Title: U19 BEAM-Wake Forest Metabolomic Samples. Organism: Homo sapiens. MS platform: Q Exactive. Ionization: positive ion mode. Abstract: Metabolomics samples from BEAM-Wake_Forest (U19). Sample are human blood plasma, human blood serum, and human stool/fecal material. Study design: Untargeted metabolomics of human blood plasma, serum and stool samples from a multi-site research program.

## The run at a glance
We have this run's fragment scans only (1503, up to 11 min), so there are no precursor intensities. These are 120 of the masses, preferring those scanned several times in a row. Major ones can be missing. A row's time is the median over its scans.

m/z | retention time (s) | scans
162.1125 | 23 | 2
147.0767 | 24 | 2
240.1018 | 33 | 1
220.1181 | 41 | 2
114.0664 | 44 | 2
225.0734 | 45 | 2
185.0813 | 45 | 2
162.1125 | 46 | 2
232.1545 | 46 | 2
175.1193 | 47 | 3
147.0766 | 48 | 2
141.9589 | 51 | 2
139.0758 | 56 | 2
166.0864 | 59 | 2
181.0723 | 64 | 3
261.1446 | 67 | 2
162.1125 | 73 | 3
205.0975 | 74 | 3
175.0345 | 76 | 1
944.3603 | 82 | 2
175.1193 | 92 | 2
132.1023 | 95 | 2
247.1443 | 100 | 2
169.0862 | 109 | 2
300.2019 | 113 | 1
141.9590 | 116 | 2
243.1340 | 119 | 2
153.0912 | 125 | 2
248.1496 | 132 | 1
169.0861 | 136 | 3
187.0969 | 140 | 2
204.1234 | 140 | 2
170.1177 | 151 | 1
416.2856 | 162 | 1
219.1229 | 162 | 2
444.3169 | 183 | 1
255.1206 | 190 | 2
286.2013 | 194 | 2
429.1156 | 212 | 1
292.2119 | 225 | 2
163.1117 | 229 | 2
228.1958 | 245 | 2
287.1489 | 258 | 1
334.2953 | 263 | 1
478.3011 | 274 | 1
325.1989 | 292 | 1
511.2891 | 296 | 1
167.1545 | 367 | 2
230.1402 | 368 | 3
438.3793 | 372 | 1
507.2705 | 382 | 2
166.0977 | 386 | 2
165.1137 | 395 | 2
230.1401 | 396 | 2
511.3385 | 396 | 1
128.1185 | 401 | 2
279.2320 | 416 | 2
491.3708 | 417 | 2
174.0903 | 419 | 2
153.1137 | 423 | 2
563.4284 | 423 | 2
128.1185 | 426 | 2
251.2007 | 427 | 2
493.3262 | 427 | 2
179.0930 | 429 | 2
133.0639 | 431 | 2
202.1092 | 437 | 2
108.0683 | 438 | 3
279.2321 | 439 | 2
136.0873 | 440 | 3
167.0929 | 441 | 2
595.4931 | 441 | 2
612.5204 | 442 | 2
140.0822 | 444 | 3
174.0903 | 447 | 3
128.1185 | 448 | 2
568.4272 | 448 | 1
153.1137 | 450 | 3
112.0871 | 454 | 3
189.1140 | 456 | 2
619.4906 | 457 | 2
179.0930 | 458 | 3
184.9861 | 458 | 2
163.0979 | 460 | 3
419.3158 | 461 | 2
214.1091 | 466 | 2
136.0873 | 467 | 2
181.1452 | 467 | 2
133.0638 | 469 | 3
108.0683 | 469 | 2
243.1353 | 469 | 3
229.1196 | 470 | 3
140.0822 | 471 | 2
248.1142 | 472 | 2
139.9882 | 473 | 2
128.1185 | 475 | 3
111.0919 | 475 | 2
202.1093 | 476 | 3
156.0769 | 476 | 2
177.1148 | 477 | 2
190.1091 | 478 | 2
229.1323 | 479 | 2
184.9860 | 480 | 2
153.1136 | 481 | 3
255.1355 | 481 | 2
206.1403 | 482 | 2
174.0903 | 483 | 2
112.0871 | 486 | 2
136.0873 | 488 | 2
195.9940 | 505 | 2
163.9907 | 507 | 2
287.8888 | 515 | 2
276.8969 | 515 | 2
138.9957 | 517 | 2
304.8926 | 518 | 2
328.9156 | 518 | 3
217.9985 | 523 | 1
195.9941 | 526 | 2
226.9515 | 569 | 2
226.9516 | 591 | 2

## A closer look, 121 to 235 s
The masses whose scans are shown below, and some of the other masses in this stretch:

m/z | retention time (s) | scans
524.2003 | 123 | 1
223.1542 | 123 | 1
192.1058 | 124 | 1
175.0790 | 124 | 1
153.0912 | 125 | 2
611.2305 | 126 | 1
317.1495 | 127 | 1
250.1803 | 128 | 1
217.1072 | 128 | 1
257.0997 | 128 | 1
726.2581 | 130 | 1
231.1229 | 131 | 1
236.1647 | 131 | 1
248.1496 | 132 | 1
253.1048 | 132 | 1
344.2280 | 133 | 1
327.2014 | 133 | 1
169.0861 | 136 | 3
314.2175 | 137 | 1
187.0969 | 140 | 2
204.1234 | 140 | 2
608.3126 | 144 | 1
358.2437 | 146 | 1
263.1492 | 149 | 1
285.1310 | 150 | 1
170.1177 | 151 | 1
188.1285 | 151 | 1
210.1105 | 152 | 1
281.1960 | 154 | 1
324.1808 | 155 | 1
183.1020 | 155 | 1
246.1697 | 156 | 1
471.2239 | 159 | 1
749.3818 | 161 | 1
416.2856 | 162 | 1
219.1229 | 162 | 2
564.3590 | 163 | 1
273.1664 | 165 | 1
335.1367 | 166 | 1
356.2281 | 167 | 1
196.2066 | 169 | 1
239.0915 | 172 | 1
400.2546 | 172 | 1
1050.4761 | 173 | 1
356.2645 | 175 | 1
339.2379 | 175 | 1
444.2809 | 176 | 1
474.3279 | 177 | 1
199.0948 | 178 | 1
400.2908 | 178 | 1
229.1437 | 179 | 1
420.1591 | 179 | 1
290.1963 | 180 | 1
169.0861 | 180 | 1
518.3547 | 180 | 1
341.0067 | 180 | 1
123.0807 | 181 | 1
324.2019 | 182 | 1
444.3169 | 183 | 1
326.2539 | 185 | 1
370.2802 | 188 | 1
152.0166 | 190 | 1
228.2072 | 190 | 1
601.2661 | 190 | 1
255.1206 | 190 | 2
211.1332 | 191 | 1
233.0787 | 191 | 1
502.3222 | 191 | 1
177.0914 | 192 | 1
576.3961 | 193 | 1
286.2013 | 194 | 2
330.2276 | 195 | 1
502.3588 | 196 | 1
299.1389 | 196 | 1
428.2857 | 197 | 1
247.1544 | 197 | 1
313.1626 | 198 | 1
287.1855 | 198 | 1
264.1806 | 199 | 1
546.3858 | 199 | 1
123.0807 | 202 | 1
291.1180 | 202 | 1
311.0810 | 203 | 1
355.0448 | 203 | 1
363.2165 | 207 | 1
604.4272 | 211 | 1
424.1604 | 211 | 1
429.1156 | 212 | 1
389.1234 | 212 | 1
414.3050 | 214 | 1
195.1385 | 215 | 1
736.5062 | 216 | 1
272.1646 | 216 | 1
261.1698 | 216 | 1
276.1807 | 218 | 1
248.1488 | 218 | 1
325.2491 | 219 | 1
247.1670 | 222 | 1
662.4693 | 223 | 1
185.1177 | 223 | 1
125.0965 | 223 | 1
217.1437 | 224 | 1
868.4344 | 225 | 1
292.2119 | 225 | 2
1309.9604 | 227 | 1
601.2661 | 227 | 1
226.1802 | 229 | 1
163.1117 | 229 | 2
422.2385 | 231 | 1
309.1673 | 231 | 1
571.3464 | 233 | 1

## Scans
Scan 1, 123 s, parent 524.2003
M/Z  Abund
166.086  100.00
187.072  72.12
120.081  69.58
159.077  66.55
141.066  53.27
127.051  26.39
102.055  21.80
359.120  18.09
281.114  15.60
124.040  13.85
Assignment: Likely formula C22H29N5O10 ([M+H]+, ion C22H30N5O10+). Class: Polypeptides.
Assigned peaks:
102.055: C4H8NO2+
120.081: C8H10N+
124.040: C6H6NO2+
127.051: C5H7N2O2+
141.066: C6H9N2O2+
159.077: C6H11N2O3+
166.086: C9H12NO2+
187.072: C7H11N2O4+
281.114: C13H17N2O5+
359.120: C13H19N4O8+

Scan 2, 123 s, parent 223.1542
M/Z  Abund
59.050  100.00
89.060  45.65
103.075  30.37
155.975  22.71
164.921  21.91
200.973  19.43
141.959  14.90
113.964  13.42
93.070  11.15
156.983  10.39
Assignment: Likely formula C10H22O5 ([M+H]+, ion C10H23O5+). Class: Organooxygen compounds.
Assigned peaks:
59.050: C3H7O+
89.060: C4H9O2+
93.070: C7H9+
103.075: C5H11O2+

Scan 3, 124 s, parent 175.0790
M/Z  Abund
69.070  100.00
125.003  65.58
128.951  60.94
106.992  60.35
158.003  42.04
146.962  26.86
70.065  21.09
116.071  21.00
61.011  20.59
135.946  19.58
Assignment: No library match. No formula scored well. By mass alone: 69.070 C5H9+.

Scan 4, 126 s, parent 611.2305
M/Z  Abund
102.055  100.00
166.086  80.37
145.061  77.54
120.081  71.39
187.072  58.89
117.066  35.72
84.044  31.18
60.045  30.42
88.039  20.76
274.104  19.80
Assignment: Likely formula C25H34N6O12 ([M+H]+, ion C25H35N6O12+). Class: Polypeptides.
Assigned peaks:
60.045: C2H6NO+
84.044: C4H6NO+
88.039: C3H6NO2+
102.055: C4H8NO2+
117.066: C4H9N2O2+
120.081: C8H10N+
145.061: C5H9N2O3+
166.086: C9H12NO2+
187.072: C7H11N2O4+
274.104: C10H16N3O6+

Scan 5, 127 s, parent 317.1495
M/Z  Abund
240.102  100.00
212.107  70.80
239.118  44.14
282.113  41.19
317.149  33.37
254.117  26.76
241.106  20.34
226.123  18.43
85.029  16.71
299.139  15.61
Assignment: Ion formula probably C17H21N2O4+.
Assigned peaks:
85.029: C4H5O2+
212.107: C14H14NO+
226.123: C15H16NO+ (C2H5NO3 lost)
239.118: C15H15N2O+ (C2H6O3 lost)
240.102: C15H14NO2+ (C2H7NO2 lost)
254.117: C16H16NO2+ (CH5NO2 lost)
282.113: C17H16NO3+ (H2O + NH3 lost)
299.139: C17H19N2O3+ (H2O lost)
317.149: C17H21N2O4+ (precursor)

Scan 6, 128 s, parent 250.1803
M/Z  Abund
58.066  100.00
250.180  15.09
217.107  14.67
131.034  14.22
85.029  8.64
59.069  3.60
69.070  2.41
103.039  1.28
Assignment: Likely formula C15H23NO2 ([M+H]+, ion C15H24NO2+).
Assigned peaks:
58.066: C3H8N+
85.029: C4H5O2+
250.180: C15H24NO2+ (precursor)
Possible structures for C15H23NO2 [M+H]+ (probability):
N,O-Desmethyltramadol, CN(C)CC1CCCCC1(O)c1cccc(O)c1: 30%
none of these: 70%

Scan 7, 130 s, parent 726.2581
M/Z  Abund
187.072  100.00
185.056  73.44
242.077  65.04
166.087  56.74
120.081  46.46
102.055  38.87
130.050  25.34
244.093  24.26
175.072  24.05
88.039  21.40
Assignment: Likely formula C29H39N7O15 ([M+H]+, ion C29H40N7O15+).
Assigned peaks:
88.039: C3H6NO2+
102.055: C4H8NO2+
120.081: C8H10N+
130.050: C5H8NO3+
166.087: C9H12NO2+
175.072: C6H11N2O4+
185.056: C7H9N2O4+
187.072: C7H11N2O4+
242.077: C9H12N3O5+
244.093: C9H14N3O5+

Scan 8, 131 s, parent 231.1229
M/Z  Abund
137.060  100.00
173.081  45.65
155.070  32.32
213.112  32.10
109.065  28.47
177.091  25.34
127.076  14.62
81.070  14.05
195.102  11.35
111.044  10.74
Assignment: Likely formula C11H18O5 ([M+H]+, ion C11H19O5+).
Assigned peaks:
81.070: C6H9+
109.065: C7H9O+
111.044: C6H7O2+
127.076: C7H11O2+
137.060: C8H9O2+
155.070: C8H11O3+ (C3H8O2 lost)
173.081: C8H13O4+ (C3H6O lost)
177.091: C11H13O2+ (3 H2O lost)
195.102: C11H15O3+ (2 H2O lost)
213.112: C11H17O4+ (H2O lost)

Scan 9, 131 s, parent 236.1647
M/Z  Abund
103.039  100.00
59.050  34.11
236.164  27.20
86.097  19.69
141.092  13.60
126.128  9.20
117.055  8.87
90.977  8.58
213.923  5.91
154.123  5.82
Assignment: Composition C14H22NO2+; not identified further. A better scan would help confirm this. Some main peaks are unassigned, so the spectrum may be mixed.

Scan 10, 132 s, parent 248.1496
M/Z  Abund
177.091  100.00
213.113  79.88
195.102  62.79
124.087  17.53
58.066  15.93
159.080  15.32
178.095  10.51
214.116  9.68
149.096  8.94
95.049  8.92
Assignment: Elutes with scan 8, and the two masses fit one molecule, C11H18O5, as [M+H]+ there and [M+NH4]+ here. The ion is then C11H22NO5+.
Assigned peaks:
95.049: C6H7O+
149.096: C10H13O+
159.080: C11H11O+
177.091: C11H13O2+
195.102: C11H15O3+ (2 H2O + NH3 lost)
213.113: C11H17O4+ (H2O + NH3 lost)

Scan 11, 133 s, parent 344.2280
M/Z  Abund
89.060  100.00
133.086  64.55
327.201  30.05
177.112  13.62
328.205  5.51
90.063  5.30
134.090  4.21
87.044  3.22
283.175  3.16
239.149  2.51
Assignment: [M+NH4]+ of C14H30O8: heptaethylene glycol, OCCOCCOCCOCCOCCOCCOCCO, or an isomer much like it. Class: Organooxygen compounds.
Assigned peaks:
89.060: C4H9O2+
133.086: C6H13O3+
177.112: C8H17O4+
327.201: C14H31O8+ (NH3 lost)
Possible structures for C14H30O8 [M+NH4]+ (probability):
heptaethylene glycol, OCCOCCOCCOCCOCCOCCOCCO: 48%
none of these: 52%

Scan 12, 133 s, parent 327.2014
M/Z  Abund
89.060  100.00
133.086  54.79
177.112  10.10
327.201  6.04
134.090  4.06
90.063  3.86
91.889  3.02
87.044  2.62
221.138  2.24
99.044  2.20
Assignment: Comes out with scan 11, and the two masses fit one molecule, C14H30O8, as [M+NH4]+ there and [M+H]+ here. So this ion is probably C14H31O8+.
Assigned peaks:
89.060: C4H9O2+
133.086: C6H13O3+
177.112: C8H17O4+
327.201: C14H31O8+ (precursor)

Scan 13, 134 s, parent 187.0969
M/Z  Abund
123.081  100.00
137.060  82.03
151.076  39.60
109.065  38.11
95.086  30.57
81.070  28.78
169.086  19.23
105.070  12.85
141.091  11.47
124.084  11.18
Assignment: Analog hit: a known compound | CC=CC(CC(=O)O)CC(=O)O | [M+H]+ | delta +14.0157 | +CH2. 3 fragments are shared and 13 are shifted. Likely C9H14O4, observed as [M+H]+. The scaffold is a hypothesis.
Assigned peaks:
81.070: C6H9+
95.086: C7H11+ (C2H4O4 lost)
105.070: C8H9+
109.065: C7H9O+ (C2H6O3 lost)
123.081: C8H11O+ (CH2O2 + H2O lost)
137.060: C8H9O2+
141.091: C8H13O2+ (CH2O2 lost)
151.076: C9H11O2+ (2 H2O lost)
169.086: C9H13O3+ (H2O lost)

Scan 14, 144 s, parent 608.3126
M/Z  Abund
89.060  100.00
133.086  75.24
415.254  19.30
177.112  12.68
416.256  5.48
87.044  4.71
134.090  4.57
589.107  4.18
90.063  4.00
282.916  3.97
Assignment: Likely formula C24H46O16 ([M+NH4]+, ion C24H50NO16+).
Assigned peaks:
87.044: C4H7O2+
89.060: C4H9O2+
133.086: C6H13O3+
177.112: C8H17O4+
415.254: C18H39O10+
Possible structures for C24H46O16 [M+NH4]+ (probability):
O=C(O)C1OC(OCCOCCOCCOCCOCCOCCOCCOCCOCCO)C(O)C(O)C1O (in silico): 12%
none of these: 88%

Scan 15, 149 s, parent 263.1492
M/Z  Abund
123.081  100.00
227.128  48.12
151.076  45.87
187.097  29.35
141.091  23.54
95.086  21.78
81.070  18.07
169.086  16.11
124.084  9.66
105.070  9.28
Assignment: Likely formula C12H22O6 ([M+H]+, ion C12H23O6+).
Assigned peaks:
81.070: C6H9+
95.086: C7H11+
105.070: C8H9+
123.081: C8H11O+
141.091: C8H13O2+
151.076: C9H11O2+
169.086: C9H13O3+
187.097: C9H15O4+ (C3H8O2 lost)
227.128: C12H19O4+ (2 H2O lost)

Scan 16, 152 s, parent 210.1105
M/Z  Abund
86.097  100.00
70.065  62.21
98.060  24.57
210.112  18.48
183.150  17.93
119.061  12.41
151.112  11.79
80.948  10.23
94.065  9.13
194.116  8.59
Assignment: Composition C9H17NNaO3+; not identified further. This ion alone may not settle the call.
Assigned peaks:
70.065: C4H8N+
86.097: C5H12N+
94.065: C6H8N+
98.060: C5H8NO+
210.112: C9H17NNaO3+ (precursor)

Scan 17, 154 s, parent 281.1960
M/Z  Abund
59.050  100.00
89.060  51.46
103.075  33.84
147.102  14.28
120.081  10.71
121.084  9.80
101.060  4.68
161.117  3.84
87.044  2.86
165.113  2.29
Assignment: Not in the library, but it fragments like 2,5,8,11,14-Pentaoxahexadecan-16-ol (COCCOCCOCCOCCOCCO) offset by +28.0313 = +C2H4. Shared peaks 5, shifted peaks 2. Ion C13H29O6+, neutral C13H28O6. Treat the relationship as a lead only.
Assigned peaks:
59.050: C3H7O+
87.044: C4H7O2+
89.060: C4H9O2+
103.075: C5H11O2+
147.102: C7H15O3+
161.117: C8H17O3+

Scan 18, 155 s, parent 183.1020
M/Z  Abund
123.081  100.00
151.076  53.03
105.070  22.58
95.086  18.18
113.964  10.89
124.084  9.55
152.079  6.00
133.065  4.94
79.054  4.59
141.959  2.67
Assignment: Composition C10H15O3+; not identified further. May be an in-source fragment.
Assigned peaks:
79.054: C6H7+
95.086: C7H11+ (C3H4O3 lost)
105.070: C8H9+ (C2H6O3 lost)
123.081: C8H11O+ (C2H4O2 lost)
133.065: C9H9O+
151.076: C9H11O2+ (CH4O lost)

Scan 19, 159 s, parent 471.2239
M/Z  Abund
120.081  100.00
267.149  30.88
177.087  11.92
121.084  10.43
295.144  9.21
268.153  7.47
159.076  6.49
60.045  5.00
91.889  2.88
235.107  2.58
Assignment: Likely formula C24H30N4O6 ([M+H]+, ion C24H31N4O6+). Class: Polypeptides.
Assigned peaks:
60.045: C2H6NO+
120.081: C8H10N+
159.076: C6H11N2O3+
177.087: C6H13N2O4+
267.149: C17H19N2O+
295.144: C18H19N2O2+
Possible structures for C24H30N4O6 [M+H]+ (probability):
CC(NC(=O)C(CO)NC(=O)C(Cc1ccccc1)NC(=O)C(N)Cc1ccccc1)C(=O)O (in silico): 21%
none of these: 79%

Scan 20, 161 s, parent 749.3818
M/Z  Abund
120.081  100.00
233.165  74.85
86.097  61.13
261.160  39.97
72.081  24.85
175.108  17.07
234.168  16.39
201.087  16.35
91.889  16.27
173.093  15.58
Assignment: Likely formula C34H52N8O11 ([M+H]+, ion C34H53N8O11+). Class: Polypeptides.
Assigned peaks:
72.081: C4H10N+
86.097: C5H12N+
120.081: C8H10N+
173.093: C7H13N2O3+
175.108: C7H15N2O3+
201.087: C8H13N2O4+
233.165: C14H21N2O+
261.160: C15H21N2O2+
Possible structures for C34H52N8O11 [M+H]+ (probability):
CC(C)CC(NC(=O)C(N)Cc1ccccc1)C(=O)NC(C)C(=O)NC(CCC(=O)O)C(=O)NCC(=O)NCC(=O)NCC(=O)NC(C(=O)O)C(C)C (in silico): 11%
none of these: 89%

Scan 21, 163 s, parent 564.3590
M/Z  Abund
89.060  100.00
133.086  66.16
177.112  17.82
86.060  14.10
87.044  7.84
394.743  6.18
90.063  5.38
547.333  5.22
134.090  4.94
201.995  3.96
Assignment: Composition C24H54NO13+; not identified further. Class: Organooxygen compounds.
Assigned peaks:
87.044: C4H7O2+
89.060: C4H9O2+
133.086: C6H13O3+
177.112: C8H17O4+
547.333: C24H51O13+ (NH3 lost)

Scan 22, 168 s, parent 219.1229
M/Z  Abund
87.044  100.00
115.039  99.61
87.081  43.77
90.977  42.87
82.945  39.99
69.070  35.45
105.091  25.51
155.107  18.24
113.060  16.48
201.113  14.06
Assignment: Tentatively neopentyl glycol glutarate, CC(C)(CO)COC(=O)CCCC(=O)O (C10H18O5, [M+H]+).
Assigned peaks:
69.070: C5H9+
87.044: C4H7O2+
87.081: C5H11O+
105.091: C5H13O2+
113.060: C6H9O2+
115.039: C5H7O3+
155.107: C9H15O2+ (CH2O2 + H2O lost)
201.113: C10H17O4+ (H2O lost)
Possible structures for C10H18O5 [M+H]+ (probability):
neopentyl glycol glutarate, CC(C)(CO)COC(=O)CCCC(=O)O: 54%
5-(5-hydroxypentoxy)-5-oxopentanoic acid, O=C(O)CCCC(=O)OCCCCCO: 7%
none of these: 39%

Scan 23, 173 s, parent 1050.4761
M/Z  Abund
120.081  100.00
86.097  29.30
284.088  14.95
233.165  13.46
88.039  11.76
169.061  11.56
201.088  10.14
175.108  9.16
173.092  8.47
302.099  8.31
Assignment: Ion formula probably C45H68N11O18+.
Assigned peaks:
86.097: C5H12N+
88.039: C3H6NO2+
120.081: C8H10N+
169.061: C7H9N2O3+
173.092: C7H13N2O3+
175.108: C7H15N2O3+
201.088: C8H13N2O4+
233.165: C14H21N2O+
284.088: C11H14N3O6+
302.099: C11H16N3O7+

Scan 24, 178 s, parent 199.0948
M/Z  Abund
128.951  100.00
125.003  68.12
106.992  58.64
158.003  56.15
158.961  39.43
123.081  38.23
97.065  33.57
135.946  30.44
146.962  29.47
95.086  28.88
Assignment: Ion formula probably C8H16NaO4+. This ion alone may not settle the call. Some main peaks are unassigned, so the spectrum may be mixed.

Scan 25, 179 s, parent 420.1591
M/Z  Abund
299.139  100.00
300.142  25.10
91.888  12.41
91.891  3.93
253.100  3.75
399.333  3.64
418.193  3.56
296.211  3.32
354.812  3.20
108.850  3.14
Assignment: Likely formula C20H25N3O5S ([M+H]+, ion C20H26N3O5S+).
Assigned peaks:
299.139: C17H19N2O3+
Possible structures for C20H25N3O5S [M+H]+ (probability):
Cc1ccc(O)c(OCC(=O)Nc2ccc(N3CCN(S(C)(=O)=O)CC3)cc2)c1 (in silico): 13%
none of these: 87%

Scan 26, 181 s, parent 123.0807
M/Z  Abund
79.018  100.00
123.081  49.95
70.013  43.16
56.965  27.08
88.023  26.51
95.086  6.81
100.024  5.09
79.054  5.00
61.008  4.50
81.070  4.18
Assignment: Likely formula C8H10O ([M+H]+, ion C8H11O+).
Assigned peaks:
79.018: C5H3O+ (C3H8 lost)
79.054: C6H7+ (C2H4O lost)
81.070: C6H9+ (C2H2O lost)
95.086: C7H11+ (CO lost)
123.081: C8H11O+ (precursor)

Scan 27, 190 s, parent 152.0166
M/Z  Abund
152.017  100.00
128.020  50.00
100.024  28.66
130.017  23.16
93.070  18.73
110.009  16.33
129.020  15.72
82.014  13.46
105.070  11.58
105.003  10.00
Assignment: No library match. No formula scored well.

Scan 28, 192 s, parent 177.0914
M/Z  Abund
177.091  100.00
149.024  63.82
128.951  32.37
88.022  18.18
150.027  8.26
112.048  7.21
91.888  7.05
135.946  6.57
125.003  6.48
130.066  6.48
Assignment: Ion formula probably C11H13O2+. May be an in-source fragment. Some main peaks are unassigned, so the spectrum may be mixed.

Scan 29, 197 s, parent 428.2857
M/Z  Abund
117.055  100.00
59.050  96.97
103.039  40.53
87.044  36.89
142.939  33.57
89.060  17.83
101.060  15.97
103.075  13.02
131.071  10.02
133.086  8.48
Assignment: Likely formula C19H38O9 ([M+NH4]+, ion C19H42NO9+). A better scan would help confirm this.
Assigned peaks:
59.050: C3H7O+
87.044: C4H7O2+
89.060: C4H9O2+
101.060: C5H9O2+
103.039: C4H7O3+
103.075: C5H11O2+
117.055: C5H9O3+
131.071: C6H11O3+
133.086: C6H13O3+
Possible structures (probability):
COCCOCCOCCOCCOCCOCCOCC(=O)OC(C)(C)C as [M+NH4]+: 27%
COCCOCCOCCOCCOCCOCCOCCOCCOCCN as [M+H]+: 3%
CCCCOCCOCCOCCOCCOCCOCCOCC(=O)OC as [M+NH4]+: 3%
none of these: 67%

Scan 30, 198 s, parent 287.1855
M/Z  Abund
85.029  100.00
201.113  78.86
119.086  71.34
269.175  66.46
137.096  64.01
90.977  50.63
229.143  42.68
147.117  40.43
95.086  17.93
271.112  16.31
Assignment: Likely formula C15H26O5 ([M+H]+, ion C15H27O5+).
Assigned peaks:
85.029: C4H5O2+
95.086: C7H11+
119.086: C9H11+
137.096: C9H13O+
147.117: C11H15+
201.113: C10H17O4+ (C5H10O lost)
229.143: C12H21O4+ (C3H6O lost)
269.175: C15H25O4+ (H2O lost)

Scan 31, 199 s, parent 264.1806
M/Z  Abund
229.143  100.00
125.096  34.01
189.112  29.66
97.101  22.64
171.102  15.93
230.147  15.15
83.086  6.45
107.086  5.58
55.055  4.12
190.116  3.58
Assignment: [M+NH4]+ of C12H22O5; a weak lead is 9-(3-hydroxypropoxy)-9-oxononanoic acid, O=C(O)CCCCCCCC(=O)OCCCO or something close to it.
Assigned peaks:
55.055: C4H7+
83.086: C6H11+
97.101: C7H13+
107.086: C8H11+
125.096: C8H13O+
171.102: C9H15O3+
189.112: C9H17O4+ (C3H9NO lost)
229.143: C12H21O4+ (H2O + NH3 lost)
Possible structures for C12H22O5 [M+NH4]+ (probability):
9-(3-hydroxypropoxy)-9-oxononanoic acid, O=C(O)CCCCCCCC(=O)OCCCO: 31%
9-(2-hydroxypropoxy)-9-oxononanoic acid, CC(O)COC(=O)CCCCCCCC(=O)O: 19%
none of these: 50%

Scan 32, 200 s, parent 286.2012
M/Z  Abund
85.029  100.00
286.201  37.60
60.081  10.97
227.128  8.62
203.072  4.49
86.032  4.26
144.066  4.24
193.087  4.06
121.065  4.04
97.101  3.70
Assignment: Fragments are those of a acylcarnitine. Mass fits CAR 8:1, C15H27NO4, as [M+H]+.
Assigned peaks:
60.081: C3H10N+
85.029: C4H5O2+
121.065: C8H9O+
144.066: C6H10NO3+
227.128: C12H19O4+ (C3H9N lost)
286.201: C15H28NO4+ (precursor)

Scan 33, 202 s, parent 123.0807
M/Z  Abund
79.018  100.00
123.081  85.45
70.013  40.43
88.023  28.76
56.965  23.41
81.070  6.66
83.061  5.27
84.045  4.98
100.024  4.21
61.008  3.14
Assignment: Composition C8H11O+; not identified further. May be an in-source fragment.
Assigned peaks:
79.018: C5H3O+ (C3H8 lost)
81.070: C6H9+ (C2H2O lost)
123.081: C8H11O+ (precursor)

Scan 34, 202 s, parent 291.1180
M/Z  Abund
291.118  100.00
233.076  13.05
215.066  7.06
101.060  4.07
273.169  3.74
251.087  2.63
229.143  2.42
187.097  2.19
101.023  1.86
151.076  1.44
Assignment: Comes out with scan 31, and together they fit one molecule, C12H22O5, as [M+NH4]+ there and [M+2Na-H]+ here. From this scan alone: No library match. No formula scored well. By mass alone: 151.076 C9H11O2+, 101.060 C5H9O2+, 101.023 C4H5O3+.

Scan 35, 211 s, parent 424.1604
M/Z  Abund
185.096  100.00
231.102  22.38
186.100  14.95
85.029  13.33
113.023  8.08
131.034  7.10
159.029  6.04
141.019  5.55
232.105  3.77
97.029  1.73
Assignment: [M+NH4]+ of C20H22O9; a weak lead is Naproxen Glucuronide, COc1ccc2cc(C(C)C(=O)OC3OC(C(=O)O)C(O)C(O)C3O)ccc2c1 or something close to it. Class: Organooxygen compounds.
Assigned peaks:
85.029: C4H5O2+
113.023: C5H5O3+
131.034: C5H7O4+
141.019: C6H5O4+
159.029: C6H7O5+
185.096: C13H13O+
231.102: C14H15O3+

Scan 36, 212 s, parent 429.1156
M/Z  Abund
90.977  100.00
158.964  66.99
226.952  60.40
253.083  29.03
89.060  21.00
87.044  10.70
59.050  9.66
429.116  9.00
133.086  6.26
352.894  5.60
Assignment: Elutes with scan 35, and the two masses fit one molecule, C20H22O9, as [M+NH4]+ there and [M+Na]+ here. So this ion is probably C20H22NaO9+.

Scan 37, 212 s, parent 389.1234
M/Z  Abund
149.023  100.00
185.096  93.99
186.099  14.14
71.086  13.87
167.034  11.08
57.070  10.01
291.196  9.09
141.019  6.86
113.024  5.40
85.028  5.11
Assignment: [M+H-H2O]+ of C20H22O9; a weak lead is Naproxen Glucuronide, COc1ccc2cc(C(C)C(=O)OC3OC(C(=O)O)C(O)C(O)C3O)ccc2c1 or something close to it.
Assigned peaks:
57.070: C4H9+
71.086: C5H11+
85.028: C4H5O2+
113.024: C5H5O3+
141.019: C6H5O4+
149.023: C8H5O3+
167.034: C8H7O4+
185.096: C13H13O+

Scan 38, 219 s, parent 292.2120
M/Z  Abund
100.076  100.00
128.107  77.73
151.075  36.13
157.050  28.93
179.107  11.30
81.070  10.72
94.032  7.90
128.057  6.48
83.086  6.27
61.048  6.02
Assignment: Ion formula probably C14H30NO5+.
Assigned peaks:
81.070: C6H9+
83.086: C6H11+
100.076: C5H10NO+
128.107: C7H14NO+
151.075: C9H11O2+
157.050: C7H9O4+
179.107: C11H15O2+

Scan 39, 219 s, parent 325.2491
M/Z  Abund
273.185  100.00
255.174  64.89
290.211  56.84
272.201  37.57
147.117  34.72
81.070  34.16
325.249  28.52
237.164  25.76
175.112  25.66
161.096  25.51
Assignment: Ion formula probably C18H33N2O3+. This ion alone may not settle the call.
Assigned peaks:
81.070: C6H9+
147.117: C11H15+
161.096: C11H13O+
175.112: C12H15O+
272.201: C18H26NO+ (2 H2O + NH3 lost)
290.211: C18H28NO2+ (H2O + NH3 lost)
325.249: C18H33N2O3+ (precursor)

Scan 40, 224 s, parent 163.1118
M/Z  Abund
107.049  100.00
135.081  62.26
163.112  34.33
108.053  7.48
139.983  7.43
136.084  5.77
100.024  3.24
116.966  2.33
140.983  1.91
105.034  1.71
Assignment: Composition C11H15O+; not identified further.
Assigned peaks:
107.049: C7H7O+ (C4H8 lost)
135.081: C9H11O+ (C2H4 lost)
163.112: C11H15O+ (precursor)
Possible structures for C11H16O2 [M+H-H2O]+ (probability):
1-(4-ethoxyphenyl)propan-1-ol, CCOc1ccc(C(O)CC)cc1: 18%
none of these: 82%

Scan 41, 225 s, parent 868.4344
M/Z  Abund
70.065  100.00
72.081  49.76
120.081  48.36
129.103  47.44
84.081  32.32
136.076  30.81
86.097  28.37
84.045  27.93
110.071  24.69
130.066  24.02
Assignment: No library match. No formula scored well. By mass alone: 136.076 C8H10NO+, 130.066 C9H8N+, 129.103 C6H13N2O+, 120.081 C8H10N+, 110.071 C5H8N3+, 86.097 C5H12N+, 84.081 C5H10N+, 84.045 C4H6NO+, 72.081 C4H10N+, 70.065 C4H8N+. Commonly read as 136.076 (tyrosine immonium), 130.066 (indole methylene), 120.081 (phenylalanine immonium), though other structures fit.

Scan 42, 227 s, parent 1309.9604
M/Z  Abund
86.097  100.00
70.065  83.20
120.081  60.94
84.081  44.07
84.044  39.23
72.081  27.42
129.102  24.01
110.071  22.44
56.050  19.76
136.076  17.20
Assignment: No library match. No formula scored well. By mass alone: 136.076 C8H10NO+, 129.102 C6H13N2O+, 120.081 C8H10N+, 110.071 C5H8N3+, 86.097 C5H12N+, 84.081 C5H10N+, 84.044 C4H6NO+, 72.081 C4H10N+, 70.065 C4H8N+, 56.050 C3H6N+. Commonly read as 136.076 (tyrosine immonium), 120.081 (phenylalanine immonium), 110.071 (histidine immonium), though other structures fit.

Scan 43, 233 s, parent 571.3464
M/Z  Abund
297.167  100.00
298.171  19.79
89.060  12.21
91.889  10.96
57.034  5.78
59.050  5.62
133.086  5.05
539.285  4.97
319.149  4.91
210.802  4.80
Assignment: Likely formula C14H26O5 ([2M+Na]+, ion C28H52NaO10+). This ion alone may not settle the call.
Assigned peaks:
57.034: C3H5O+
59.050: C3H7O+
89.060: C4H9O2+
133.086: C6H13O3+
297.167: C14H26NaO5+

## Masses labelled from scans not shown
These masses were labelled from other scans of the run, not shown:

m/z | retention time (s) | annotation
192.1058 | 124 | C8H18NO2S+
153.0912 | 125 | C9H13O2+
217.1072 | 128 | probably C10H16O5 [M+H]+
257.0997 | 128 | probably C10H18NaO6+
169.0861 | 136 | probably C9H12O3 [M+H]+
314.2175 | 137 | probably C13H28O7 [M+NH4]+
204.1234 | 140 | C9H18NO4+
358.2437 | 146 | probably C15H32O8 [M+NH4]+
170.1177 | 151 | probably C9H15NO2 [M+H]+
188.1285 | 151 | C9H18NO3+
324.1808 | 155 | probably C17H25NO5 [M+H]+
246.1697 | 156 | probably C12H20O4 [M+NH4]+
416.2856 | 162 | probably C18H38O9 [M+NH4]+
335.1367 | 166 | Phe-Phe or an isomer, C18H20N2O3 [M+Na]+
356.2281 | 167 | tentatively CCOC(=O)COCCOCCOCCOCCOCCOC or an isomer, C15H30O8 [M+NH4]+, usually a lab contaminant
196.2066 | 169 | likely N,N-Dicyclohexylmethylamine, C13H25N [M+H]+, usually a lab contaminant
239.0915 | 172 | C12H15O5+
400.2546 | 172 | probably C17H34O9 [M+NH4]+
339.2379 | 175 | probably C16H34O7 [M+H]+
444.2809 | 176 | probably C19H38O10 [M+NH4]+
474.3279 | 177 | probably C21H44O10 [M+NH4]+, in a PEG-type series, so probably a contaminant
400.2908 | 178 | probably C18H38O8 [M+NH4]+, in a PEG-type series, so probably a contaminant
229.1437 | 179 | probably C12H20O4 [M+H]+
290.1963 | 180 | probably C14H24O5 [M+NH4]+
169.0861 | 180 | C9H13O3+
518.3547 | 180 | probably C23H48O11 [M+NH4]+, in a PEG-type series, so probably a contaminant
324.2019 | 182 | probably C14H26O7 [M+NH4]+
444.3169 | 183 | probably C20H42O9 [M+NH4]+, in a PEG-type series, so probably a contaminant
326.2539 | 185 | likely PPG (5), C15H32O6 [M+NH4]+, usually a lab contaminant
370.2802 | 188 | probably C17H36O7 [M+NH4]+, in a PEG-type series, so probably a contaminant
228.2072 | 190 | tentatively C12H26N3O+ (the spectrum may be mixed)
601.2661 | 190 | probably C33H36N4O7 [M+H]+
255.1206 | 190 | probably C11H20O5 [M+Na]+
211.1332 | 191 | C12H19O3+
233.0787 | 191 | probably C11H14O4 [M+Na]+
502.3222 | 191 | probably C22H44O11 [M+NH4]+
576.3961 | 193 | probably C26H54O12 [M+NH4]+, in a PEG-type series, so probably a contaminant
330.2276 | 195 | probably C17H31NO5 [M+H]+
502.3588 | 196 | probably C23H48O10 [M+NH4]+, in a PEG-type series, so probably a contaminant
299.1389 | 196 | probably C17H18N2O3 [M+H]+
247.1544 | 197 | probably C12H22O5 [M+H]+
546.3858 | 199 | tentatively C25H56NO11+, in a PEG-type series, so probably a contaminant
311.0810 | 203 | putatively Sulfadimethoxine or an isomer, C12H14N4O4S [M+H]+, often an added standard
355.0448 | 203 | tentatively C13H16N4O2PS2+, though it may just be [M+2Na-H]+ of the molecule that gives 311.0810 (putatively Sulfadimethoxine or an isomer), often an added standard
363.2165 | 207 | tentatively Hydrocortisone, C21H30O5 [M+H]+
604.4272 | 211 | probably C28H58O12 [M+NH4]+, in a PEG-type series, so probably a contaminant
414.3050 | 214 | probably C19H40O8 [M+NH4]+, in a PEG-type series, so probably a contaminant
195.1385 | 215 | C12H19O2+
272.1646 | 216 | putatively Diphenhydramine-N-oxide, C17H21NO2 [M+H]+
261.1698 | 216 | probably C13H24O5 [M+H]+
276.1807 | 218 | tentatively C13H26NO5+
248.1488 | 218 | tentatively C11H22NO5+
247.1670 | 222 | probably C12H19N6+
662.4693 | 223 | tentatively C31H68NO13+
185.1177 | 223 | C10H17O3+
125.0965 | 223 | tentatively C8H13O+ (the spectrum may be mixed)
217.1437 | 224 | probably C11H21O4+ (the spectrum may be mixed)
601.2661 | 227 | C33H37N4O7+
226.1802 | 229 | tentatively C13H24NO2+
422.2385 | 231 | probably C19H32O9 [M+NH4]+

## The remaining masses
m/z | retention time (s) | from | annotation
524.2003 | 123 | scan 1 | probably C22H29N5O10 [M+H]+
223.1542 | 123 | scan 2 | probably C10H22O5 [M+H]+
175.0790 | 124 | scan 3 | unknown
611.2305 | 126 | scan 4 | probably C25H34N6O12 [M+H]+
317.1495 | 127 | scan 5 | tentatively C17H21N2O4+
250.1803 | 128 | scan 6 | probably C15H23NO2 [M+H]+
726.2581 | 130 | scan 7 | probably C29H39N7O15 [M+H]+
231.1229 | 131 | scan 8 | probably C11H18O5 [M+H]+
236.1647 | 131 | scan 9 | probably C14H22NO2+ (the spectrum may be mixed)
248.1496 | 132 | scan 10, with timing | probably [M+NH4]+ of the molecule that gives 231.1229 (C11H18O5)
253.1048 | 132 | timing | probably [M+Na]+ of the molecule that gives 231.1229 (C11H18O5)
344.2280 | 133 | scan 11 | heptaethylene glycol or an isomer, C14H30O8 [M+NH4]+, usually a lab contaminant
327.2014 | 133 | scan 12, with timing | probably [M+H]+ of the molecule that gives 344.2280 (heptaethylene glycol or an isomer), usually a lab contaminant
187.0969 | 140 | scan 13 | probably C9H14O4 [M+H]+
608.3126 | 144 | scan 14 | probably C24H46O16 [M+NH4]+
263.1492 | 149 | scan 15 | probably C12H22O6 [M+H]+
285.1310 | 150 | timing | probably [M+Na]+ of the molecule that gives 263.1492 (C12H22O6)
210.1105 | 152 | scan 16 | probably C9H17NNaO3+
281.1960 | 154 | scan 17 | C13H29O6+
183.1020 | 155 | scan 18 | C10H15O3+
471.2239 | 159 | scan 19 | probably C24H30N4O6 [M+H]+
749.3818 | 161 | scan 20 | probably C34H52N8O11 [M+H]+
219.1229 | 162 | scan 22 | tentatively neopentyl glycol glutarate, C10H18O5 [M+H]+
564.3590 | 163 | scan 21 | C24H54NO13+
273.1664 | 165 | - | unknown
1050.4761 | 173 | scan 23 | tentatively C45H68N11O18+
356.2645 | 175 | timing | probably [M+NH4]+ of the molecule that gives 339.2379 (C16H34O7)
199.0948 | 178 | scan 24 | tentatively C8H16NaO4+ (the spectrum may be mixed)
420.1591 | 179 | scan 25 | probably C20H25N3O5S [M+H]+
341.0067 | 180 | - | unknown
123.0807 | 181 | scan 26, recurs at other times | probably C8H10O [M+H]+ (perhaps background, or a peak's tail)
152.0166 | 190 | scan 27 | unknown
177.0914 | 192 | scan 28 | tentatively C11H13O2+ (the spectrum may be mixed)
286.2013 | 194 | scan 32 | CAR 8:1, C15H27NO4 [M+H]+
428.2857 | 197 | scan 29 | probably C19H38O9 [M+NH4]+
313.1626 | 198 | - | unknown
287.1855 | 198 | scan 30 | probably C15H26O5 [M+H]+
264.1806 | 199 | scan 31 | tentatively 9-(3-hydroxypropoxy)-9-oxononanoic acid or an isomer, C12H22O5 [M+NH4]+, usually a lab contaminant
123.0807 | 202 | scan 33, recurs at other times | C8H11O+ (perhaps background, or a peak's tail)
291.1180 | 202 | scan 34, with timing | probably [M+2Na-H]+ of the molecule that gives 264.1806 (tentatively 9-(3-hydroxypropoxy)-9-oxononanoic acid or an isomer), usually a lab contaminant
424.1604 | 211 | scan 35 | tentatively Naproxen Glucuronide or an isomer, C20H22O9 [M+NH4]+
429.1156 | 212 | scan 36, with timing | probably [M+Na]+ of the molecule that gives 424.1604 (tentatively Naproxen Glucuronide or an isomer)
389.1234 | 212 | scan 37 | tentatively Naproxen Glucuronide or an isomer, C20H22O9 [M+H-H2O]+
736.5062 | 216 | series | probably an ethoxylated polymer, in a series 44.026 Da apart in neutral mass
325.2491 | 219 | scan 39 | tentatively C18H33N2O3+
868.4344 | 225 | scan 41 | unknown
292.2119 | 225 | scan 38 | tentatively C14H30NO5+
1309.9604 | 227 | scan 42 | unknown
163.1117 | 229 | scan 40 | C11H15O+
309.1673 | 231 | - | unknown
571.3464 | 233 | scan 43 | probably C14H26O5 [2M+Na]+

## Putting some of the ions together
- At 131 s, 3 masses probably come from one molecule, C11H18O5: 231.1229 [M+H]+, 253.1048 [M+Na]+ and 248.1496 [M+NH4]+.
- At 133 s, 2 masses probably come from one molecule, heptaethylene glycol or an isomer (C14H30O8), usually a lab contaminant: 344.2280 [M+NH4]+ and 327.2014 [M+H]+.
- At 149 s, 2 masses probably come from one molecule, C12H22O6: 263.1492 [M+H]+ and 285.1310 [M+Na]+.
- At 175 s, 2 masses probably come from one molecule, C16H34O7: 339.2379 [M+H]+ and 356.2645 [M+NH4]+.
- At 199 s, 2 masses probably come from one molecule, tentatively 9-(3-hydroxypropoxy)-9-oxononanoic acid or an isomer (C12H22O5), usually a lab contaminant: 264.1806 [M+NH4]+ and 291.1180 [M+2Na-H]+.
- At 211 s, 2 masses probably come from one molecule, tentatively Naproxen Glucuronide or an isomer (C20H22O9): 424.1604 [M+NH4]+ and 429.1156 [M+Na]+.